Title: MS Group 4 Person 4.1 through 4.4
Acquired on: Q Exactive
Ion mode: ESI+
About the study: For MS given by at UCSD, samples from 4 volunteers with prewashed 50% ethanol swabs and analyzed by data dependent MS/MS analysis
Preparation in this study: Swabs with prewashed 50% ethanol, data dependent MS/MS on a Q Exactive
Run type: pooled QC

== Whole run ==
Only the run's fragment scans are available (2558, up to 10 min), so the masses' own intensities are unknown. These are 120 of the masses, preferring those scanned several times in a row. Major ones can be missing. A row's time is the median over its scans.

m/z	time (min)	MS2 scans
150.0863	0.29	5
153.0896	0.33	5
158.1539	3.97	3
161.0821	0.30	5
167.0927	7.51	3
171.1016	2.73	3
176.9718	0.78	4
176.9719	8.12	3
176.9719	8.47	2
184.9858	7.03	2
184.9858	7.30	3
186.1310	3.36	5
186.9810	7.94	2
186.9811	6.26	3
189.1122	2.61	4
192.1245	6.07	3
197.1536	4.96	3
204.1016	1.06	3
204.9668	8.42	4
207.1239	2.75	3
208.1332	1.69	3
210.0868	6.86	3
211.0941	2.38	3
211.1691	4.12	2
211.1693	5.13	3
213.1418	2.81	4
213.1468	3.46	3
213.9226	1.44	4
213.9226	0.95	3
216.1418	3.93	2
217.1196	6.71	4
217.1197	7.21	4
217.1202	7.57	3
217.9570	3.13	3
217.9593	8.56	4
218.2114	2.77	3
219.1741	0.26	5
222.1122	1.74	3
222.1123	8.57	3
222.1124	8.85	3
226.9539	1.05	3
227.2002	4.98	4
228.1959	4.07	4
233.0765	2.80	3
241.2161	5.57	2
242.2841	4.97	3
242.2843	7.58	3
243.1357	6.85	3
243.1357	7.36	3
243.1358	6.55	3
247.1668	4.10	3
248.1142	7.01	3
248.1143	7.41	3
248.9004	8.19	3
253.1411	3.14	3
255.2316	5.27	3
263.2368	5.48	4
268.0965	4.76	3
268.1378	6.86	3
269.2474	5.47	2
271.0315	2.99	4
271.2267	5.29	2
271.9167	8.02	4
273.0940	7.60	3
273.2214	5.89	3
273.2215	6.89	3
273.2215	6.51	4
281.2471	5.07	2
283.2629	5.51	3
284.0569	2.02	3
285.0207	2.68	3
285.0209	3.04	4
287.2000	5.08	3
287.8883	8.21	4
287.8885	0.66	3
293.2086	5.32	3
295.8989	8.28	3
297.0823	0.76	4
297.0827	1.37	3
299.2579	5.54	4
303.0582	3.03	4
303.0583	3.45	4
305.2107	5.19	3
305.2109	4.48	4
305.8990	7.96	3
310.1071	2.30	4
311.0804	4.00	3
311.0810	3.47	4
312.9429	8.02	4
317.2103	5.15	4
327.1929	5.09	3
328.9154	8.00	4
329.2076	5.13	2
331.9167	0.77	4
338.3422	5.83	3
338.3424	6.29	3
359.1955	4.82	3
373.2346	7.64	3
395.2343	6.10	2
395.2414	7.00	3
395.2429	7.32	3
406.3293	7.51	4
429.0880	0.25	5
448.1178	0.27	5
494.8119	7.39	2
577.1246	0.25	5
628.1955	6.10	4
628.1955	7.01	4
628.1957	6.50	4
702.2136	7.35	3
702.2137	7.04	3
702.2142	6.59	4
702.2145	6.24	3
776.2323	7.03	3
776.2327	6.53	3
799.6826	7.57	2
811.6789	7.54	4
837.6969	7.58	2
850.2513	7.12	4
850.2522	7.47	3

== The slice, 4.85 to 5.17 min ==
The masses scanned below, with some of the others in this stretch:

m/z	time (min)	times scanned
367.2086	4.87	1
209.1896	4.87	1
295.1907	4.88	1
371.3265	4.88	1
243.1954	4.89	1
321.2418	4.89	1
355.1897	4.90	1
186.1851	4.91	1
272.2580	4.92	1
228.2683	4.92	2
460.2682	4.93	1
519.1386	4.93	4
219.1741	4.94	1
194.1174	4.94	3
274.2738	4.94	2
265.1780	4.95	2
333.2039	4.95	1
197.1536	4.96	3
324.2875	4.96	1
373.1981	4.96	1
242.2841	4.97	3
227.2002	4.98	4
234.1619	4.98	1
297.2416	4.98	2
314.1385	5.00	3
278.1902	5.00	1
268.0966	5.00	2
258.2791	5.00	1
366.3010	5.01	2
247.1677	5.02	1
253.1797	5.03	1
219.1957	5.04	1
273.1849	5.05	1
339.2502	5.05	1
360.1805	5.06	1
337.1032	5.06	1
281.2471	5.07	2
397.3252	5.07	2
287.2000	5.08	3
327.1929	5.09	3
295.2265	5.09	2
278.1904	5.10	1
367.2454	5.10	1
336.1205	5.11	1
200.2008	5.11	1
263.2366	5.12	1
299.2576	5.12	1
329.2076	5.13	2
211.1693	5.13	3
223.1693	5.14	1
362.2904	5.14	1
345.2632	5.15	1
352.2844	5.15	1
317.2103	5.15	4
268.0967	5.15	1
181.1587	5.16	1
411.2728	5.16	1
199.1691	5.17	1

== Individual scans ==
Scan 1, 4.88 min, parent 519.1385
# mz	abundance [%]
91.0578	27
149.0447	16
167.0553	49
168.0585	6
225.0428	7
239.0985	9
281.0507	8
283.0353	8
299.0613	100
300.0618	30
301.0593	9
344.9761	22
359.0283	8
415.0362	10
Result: Reads as siloxane background ion.

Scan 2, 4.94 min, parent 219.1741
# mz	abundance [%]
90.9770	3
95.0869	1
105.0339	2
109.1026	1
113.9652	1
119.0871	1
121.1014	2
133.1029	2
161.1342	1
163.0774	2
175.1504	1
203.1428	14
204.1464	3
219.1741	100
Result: Ion formula probably C15H23O+. The call may need more than this one scan.
Possible structures for C15H22O [M+H]+ (probability): 3,5-Di-tert-butylbenzaldehyde, CC(C)(C)c1cc(C=O)cc(C(C)(C)C)c1, p=22% | none of these, p=78%
Peak assignments: 219.1741 C15H23O+ precursor | 203.1428 C14H19O+ (CH4 lost) | 121.1014 C9H13+ (C6H10O lost) | 105.0339 C7H5O+

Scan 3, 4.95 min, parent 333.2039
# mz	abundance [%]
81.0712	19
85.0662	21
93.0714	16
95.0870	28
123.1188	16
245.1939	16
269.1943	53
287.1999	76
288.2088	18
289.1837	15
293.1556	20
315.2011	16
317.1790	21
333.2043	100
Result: Ion formula probably C18H30NaO4+. The call may need more than this one scan.

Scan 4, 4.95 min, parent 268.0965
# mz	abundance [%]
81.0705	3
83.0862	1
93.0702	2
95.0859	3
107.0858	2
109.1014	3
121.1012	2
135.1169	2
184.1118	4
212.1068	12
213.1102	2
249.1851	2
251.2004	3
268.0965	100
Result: Ion formula probably C16H14NO3+.

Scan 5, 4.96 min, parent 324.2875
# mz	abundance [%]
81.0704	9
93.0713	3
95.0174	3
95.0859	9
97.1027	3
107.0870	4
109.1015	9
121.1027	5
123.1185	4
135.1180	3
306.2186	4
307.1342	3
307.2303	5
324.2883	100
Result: Ion formula probably C18H39NNaO2+. This ion alone may not settle the call.

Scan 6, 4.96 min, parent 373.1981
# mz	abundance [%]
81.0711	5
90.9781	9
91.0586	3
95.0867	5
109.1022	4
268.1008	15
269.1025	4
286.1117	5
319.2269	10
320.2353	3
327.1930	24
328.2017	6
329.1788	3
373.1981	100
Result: The ion is C20H30NaO5+.

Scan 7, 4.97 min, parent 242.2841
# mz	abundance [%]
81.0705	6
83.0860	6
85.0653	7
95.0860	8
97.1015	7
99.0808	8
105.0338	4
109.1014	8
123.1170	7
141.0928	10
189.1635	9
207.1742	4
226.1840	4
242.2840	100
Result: Ion formula probably C16H36N+.

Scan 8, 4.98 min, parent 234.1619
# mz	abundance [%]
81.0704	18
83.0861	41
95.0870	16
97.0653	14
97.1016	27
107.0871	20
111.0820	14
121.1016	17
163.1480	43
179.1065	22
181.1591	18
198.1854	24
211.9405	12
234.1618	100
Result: Precursor loses HCl to 198.1854. Low-mass fragments fit 163.1480 C12H19+, 121.1016 C9H13+, 97.1016 C7H13+, 97.0653 C6H9O+, 83.0861 C6H11+, 81.0704 C6H9+.

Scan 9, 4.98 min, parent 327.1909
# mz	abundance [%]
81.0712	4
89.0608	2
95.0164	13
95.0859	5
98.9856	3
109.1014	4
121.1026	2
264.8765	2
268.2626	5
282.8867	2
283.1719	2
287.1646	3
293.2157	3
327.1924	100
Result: Low-mass fragments fit 109.1014 C8H13+, 95.0859 C7H11+.

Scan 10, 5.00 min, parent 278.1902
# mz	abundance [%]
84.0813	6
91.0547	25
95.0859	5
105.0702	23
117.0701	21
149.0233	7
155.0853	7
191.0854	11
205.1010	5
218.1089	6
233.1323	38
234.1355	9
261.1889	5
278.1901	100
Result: The ion is C20H24N+. Likely class: Dibenzocycloheptenes.
Peak assignments: 278.1901 C20H24N+ precursor | 233.1323 C18H17+ (C2H7N lost) | 218.1089 C17H14+• | 205.1010 C16H13+ (C4H11N lost) | 191.0854 C15H11+ (C5H13N lost) | 155.0853 C12H11+ | 117.0701 C9H9+ | 105.0702 C8H9+ | 95.0859 C7H11+ | 91.0547 C7H7+ | 84.0813 C5H10N+

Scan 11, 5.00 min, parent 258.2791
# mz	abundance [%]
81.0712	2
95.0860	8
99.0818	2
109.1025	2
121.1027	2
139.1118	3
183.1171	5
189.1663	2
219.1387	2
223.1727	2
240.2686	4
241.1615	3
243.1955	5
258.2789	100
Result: The ion is C16H36NO+.

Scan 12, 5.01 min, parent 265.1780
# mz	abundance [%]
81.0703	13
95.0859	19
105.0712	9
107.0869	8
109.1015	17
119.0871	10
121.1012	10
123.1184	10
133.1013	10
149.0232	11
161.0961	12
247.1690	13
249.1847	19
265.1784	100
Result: Ion formula probably C14H26NaO3+. This ion alone may not settle the call.

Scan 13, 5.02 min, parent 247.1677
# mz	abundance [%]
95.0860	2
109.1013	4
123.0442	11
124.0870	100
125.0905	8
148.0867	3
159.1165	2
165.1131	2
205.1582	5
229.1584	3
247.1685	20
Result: Ion formula probably C16H23O2+.

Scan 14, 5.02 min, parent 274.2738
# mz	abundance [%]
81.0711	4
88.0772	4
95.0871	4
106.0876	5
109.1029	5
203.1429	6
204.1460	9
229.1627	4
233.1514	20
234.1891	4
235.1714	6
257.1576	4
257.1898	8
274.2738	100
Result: Ion formula probably C16H36NO2+.

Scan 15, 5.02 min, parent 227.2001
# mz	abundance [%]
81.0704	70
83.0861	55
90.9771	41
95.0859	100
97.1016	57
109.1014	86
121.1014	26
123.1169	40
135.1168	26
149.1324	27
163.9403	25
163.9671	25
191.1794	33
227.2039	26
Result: The ion is C14H27O2+.
Peak assignments: 191.1794 C14H23+ (2 H2O lost) | 149.1324 C11H17+ | 123.1169 C9H15+ | 121.1014 C9H13+ | 109.1014 C8H13+ | 97.1016 C7H13+ | 95.0859 C7H11+ | 83.0861 C6H11+ | 81.0704 C6H9+

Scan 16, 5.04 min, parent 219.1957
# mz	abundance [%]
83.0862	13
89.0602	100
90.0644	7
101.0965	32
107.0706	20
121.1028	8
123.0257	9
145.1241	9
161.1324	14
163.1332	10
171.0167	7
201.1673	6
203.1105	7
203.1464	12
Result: Ion formula probably C12H27O3+. The call may need more than this one scan.
Peak assignments: 163.1332 C8H19O3+ (C4H8 lost) | 107.0706 C4H11O3+ | 101.0965 C6H13O+ | 83.0862 C6H11+

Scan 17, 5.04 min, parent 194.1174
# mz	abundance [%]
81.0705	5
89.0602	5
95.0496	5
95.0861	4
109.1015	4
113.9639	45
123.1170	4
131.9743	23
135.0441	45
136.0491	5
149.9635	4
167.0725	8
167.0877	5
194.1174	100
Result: The ion is C11H16NO2+. A better scan would help confirm this.

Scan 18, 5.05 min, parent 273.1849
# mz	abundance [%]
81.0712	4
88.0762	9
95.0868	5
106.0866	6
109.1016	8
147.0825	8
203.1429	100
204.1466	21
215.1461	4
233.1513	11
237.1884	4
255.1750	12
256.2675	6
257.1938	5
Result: Precursor loses H2O to 255.1750. Ranked ion formulas (unconfirmed): C18H25O2+ 0.70. Under C18H25O2+: peaks explained: 255.1750 C18H23O+, 203.1429 C14H19O+, 109.1016 C8H13+.

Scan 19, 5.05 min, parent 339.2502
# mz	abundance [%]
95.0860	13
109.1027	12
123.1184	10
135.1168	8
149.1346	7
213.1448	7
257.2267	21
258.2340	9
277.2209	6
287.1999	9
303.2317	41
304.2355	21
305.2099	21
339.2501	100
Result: Low-mass fragments fit 135.1168 C10H15+, 95.0860 C7H11+.

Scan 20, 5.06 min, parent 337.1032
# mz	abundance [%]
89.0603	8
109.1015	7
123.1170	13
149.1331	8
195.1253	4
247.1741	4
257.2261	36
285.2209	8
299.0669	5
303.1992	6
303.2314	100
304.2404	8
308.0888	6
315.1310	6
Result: Low-mass fragments fit 123.1170 C9H15+, 109.1015 C8H13+, 89.0603 C4H9O2+.

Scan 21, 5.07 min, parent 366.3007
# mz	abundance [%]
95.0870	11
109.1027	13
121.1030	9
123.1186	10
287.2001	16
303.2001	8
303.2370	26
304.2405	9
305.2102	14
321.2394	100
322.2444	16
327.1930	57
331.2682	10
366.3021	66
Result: Ion formula probably C22H40NO3+. A better scan would help confirm this.

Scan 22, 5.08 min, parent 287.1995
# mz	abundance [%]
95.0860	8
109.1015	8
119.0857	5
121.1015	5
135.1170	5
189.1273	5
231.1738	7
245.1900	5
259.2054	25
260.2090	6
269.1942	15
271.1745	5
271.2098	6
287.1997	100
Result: Ion formula probably C19H27O2+. This ion alone may not settle the call.
Peak assignments: 287.1997 C19H27O2+ precursor | 259.2054 C18H27O+ (CO lost) | 245.1900 C17H25O+ (C2H2O lost) | 189.1273 C13H17O+ (C6H10O lost) | 135.1170 C10H15+ | 121.1015 C9H13+ | 119.0857 C9H11+ | 109.1015 C8H13+ | 95.0860 C7H11+

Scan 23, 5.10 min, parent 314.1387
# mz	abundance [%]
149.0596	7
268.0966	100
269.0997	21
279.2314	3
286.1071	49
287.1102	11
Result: C18H19NO4, seen as [M+H]+; assigned to Coumarin 314, CCOC(=O)c1cc2cc3c4c(c2oc1=O)CCCN4CCC3.
Possible structures for C18H19NO4 [M+H]+ (probability): Coumarin 314, CCOC(=O)c1cc2cc3c4c(c2oc1=O)CCCN4CCC3, p=95% | none of these, p=5%
Peak assignments: 286.1071 C16H16NO4+ (C2H4 lost) | 268.0966 C16H14NO3+ (C2H6O lost) | 149.0596 C9H9O2+

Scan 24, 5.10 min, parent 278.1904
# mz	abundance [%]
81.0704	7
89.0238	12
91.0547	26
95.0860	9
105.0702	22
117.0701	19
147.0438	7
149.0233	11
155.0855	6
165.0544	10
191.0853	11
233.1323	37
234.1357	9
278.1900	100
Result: The ion is C20H24N+. Likely class: Dibenzocycloheptenes.
Peak assignments: 278.1900 C20H24N+ precursor | 233.1323 C18H17+ (C2H7N lost) | 191.0853 C15H11+ (C5H13N lost) | 155.0855 C12H11+ | 117.0701 C9H9+ | 105.0702 C8H9+ | 95.0860 C7H11+ | 91.0547 C7H7+ | 81.0704 C6H9+

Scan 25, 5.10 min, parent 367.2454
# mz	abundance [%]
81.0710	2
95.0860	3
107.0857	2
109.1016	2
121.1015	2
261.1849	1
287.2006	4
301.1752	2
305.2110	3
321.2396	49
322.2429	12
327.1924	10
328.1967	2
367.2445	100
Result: [M+Na]+ of C19H36O5; probably bempedoic acid, CC(C)(CCCCCC(O)CCCCCC(C)(C)C(=O)O)C(=O)O or a near isomer.
Peak assignments: 367.2445 C19H36NaO5+ precursor | 321.2396 C18H34NaO3+ (CH2O2 lost) | 109.1016 C8H13+ | 107.0857 C8H11+ | 95.0860 C7H11+

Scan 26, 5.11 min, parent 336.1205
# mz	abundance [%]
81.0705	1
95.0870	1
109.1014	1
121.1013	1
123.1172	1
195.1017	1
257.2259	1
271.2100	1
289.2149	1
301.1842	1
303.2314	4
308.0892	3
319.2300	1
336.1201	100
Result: Ion formula probably C18H19NNaO4+.

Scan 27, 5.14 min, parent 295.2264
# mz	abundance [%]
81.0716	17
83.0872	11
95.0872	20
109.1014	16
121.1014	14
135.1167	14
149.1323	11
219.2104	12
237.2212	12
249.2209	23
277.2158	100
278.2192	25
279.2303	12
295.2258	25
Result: The ion is C18H31O3+.

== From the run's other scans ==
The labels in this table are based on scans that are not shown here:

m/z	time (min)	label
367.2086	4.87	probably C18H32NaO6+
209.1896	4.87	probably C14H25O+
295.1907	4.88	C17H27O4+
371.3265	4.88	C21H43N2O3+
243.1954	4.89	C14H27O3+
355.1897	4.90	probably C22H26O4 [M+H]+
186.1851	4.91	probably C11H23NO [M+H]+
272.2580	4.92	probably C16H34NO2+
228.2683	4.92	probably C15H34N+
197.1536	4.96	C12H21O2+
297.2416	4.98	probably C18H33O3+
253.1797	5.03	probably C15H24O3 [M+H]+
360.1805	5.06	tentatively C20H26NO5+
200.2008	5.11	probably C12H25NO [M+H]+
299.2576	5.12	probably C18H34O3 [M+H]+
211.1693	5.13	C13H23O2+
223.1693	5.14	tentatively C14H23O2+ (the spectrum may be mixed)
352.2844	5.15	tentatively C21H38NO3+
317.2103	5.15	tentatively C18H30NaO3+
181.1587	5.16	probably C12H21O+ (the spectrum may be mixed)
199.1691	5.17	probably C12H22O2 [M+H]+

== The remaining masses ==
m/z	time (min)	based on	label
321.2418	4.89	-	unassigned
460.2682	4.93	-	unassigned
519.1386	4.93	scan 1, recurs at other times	probably a siloxane background ion (perhaps background, or a peak's tail)
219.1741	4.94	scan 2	tentatively C15H23O+
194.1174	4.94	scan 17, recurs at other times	probably C11H16NO2+ (perhaps background, or a peak's tail)
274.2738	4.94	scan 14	tentatively C16H36NO2+
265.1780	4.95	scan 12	tentatively C14H26NaO3+
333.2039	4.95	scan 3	tentatively C18H30NaO4+
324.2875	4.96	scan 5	tentatively C18H39NNaO2+
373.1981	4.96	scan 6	probably C20H30NaO5+
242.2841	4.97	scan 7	tentatively C16H36N+
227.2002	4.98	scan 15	C14H27O2+
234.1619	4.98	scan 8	unassigned
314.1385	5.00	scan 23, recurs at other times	Coumarin 314, C18H19NO4 [M+H]+, usually a lab contaminant (perhaps background, or a peak's tail)
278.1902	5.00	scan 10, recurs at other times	C20H24N+ (perhaps background, or a peak's tail)
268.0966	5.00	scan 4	tentatively C16H14NO3+
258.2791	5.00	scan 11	probably C16H36NO+
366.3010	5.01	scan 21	tentatively C22H40NO3+
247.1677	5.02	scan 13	tentatively C16H23O2+
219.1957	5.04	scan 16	tentatively C12H27O3+
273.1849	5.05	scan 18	unassigned
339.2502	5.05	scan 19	unassigned
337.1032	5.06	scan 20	unassigned
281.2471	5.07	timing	probably [M+H-H2O]+ of the molecule that gives 299.2576 (C18H34O3)
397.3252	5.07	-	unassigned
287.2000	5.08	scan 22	tentatively C19H27O2+
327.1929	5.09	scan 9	unassigned
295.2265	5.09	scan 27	probably C18H31O3+
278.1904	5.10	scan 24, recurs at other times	C20H24N+ (perhaps background, or a peak's tail)
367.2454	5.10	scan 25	likely bempedoic acid or an isomer, C19H36O5 [M+Na]+
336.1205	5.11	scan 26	tentatively C18H19NNaO4+
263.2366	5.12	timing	probably [M+H-2H2O]+ of the molecule that gives 299.2576 (C18H34O3)
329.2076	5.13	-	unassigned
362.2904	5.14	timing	probably [M+NH4]+ of the molecule that gives 367.2454 (likely bempedoic acid or an isomer)
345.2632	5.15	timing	probably [M+H]+ of the molecule that gives 367.2454 (likely bempedoic acid or an isomer)
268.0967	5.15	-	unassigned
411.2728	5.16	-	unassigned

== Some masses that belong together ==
- At 5.10 min, 3 masses probably come from one molecule, likely bempedoic acid or an isomer (C19H36O5): 367.2454 [M+Na]+, 345.2632 [M+H]+ and 362.2904 [M+NH4]+.
- At 5.12 min, 3 masses probably come from one molecule, C18H34O3: 299.2576 [M+H]+, 281.2471 [M+H-H2O]+ and 263.2366 [M+H-2H2O]+.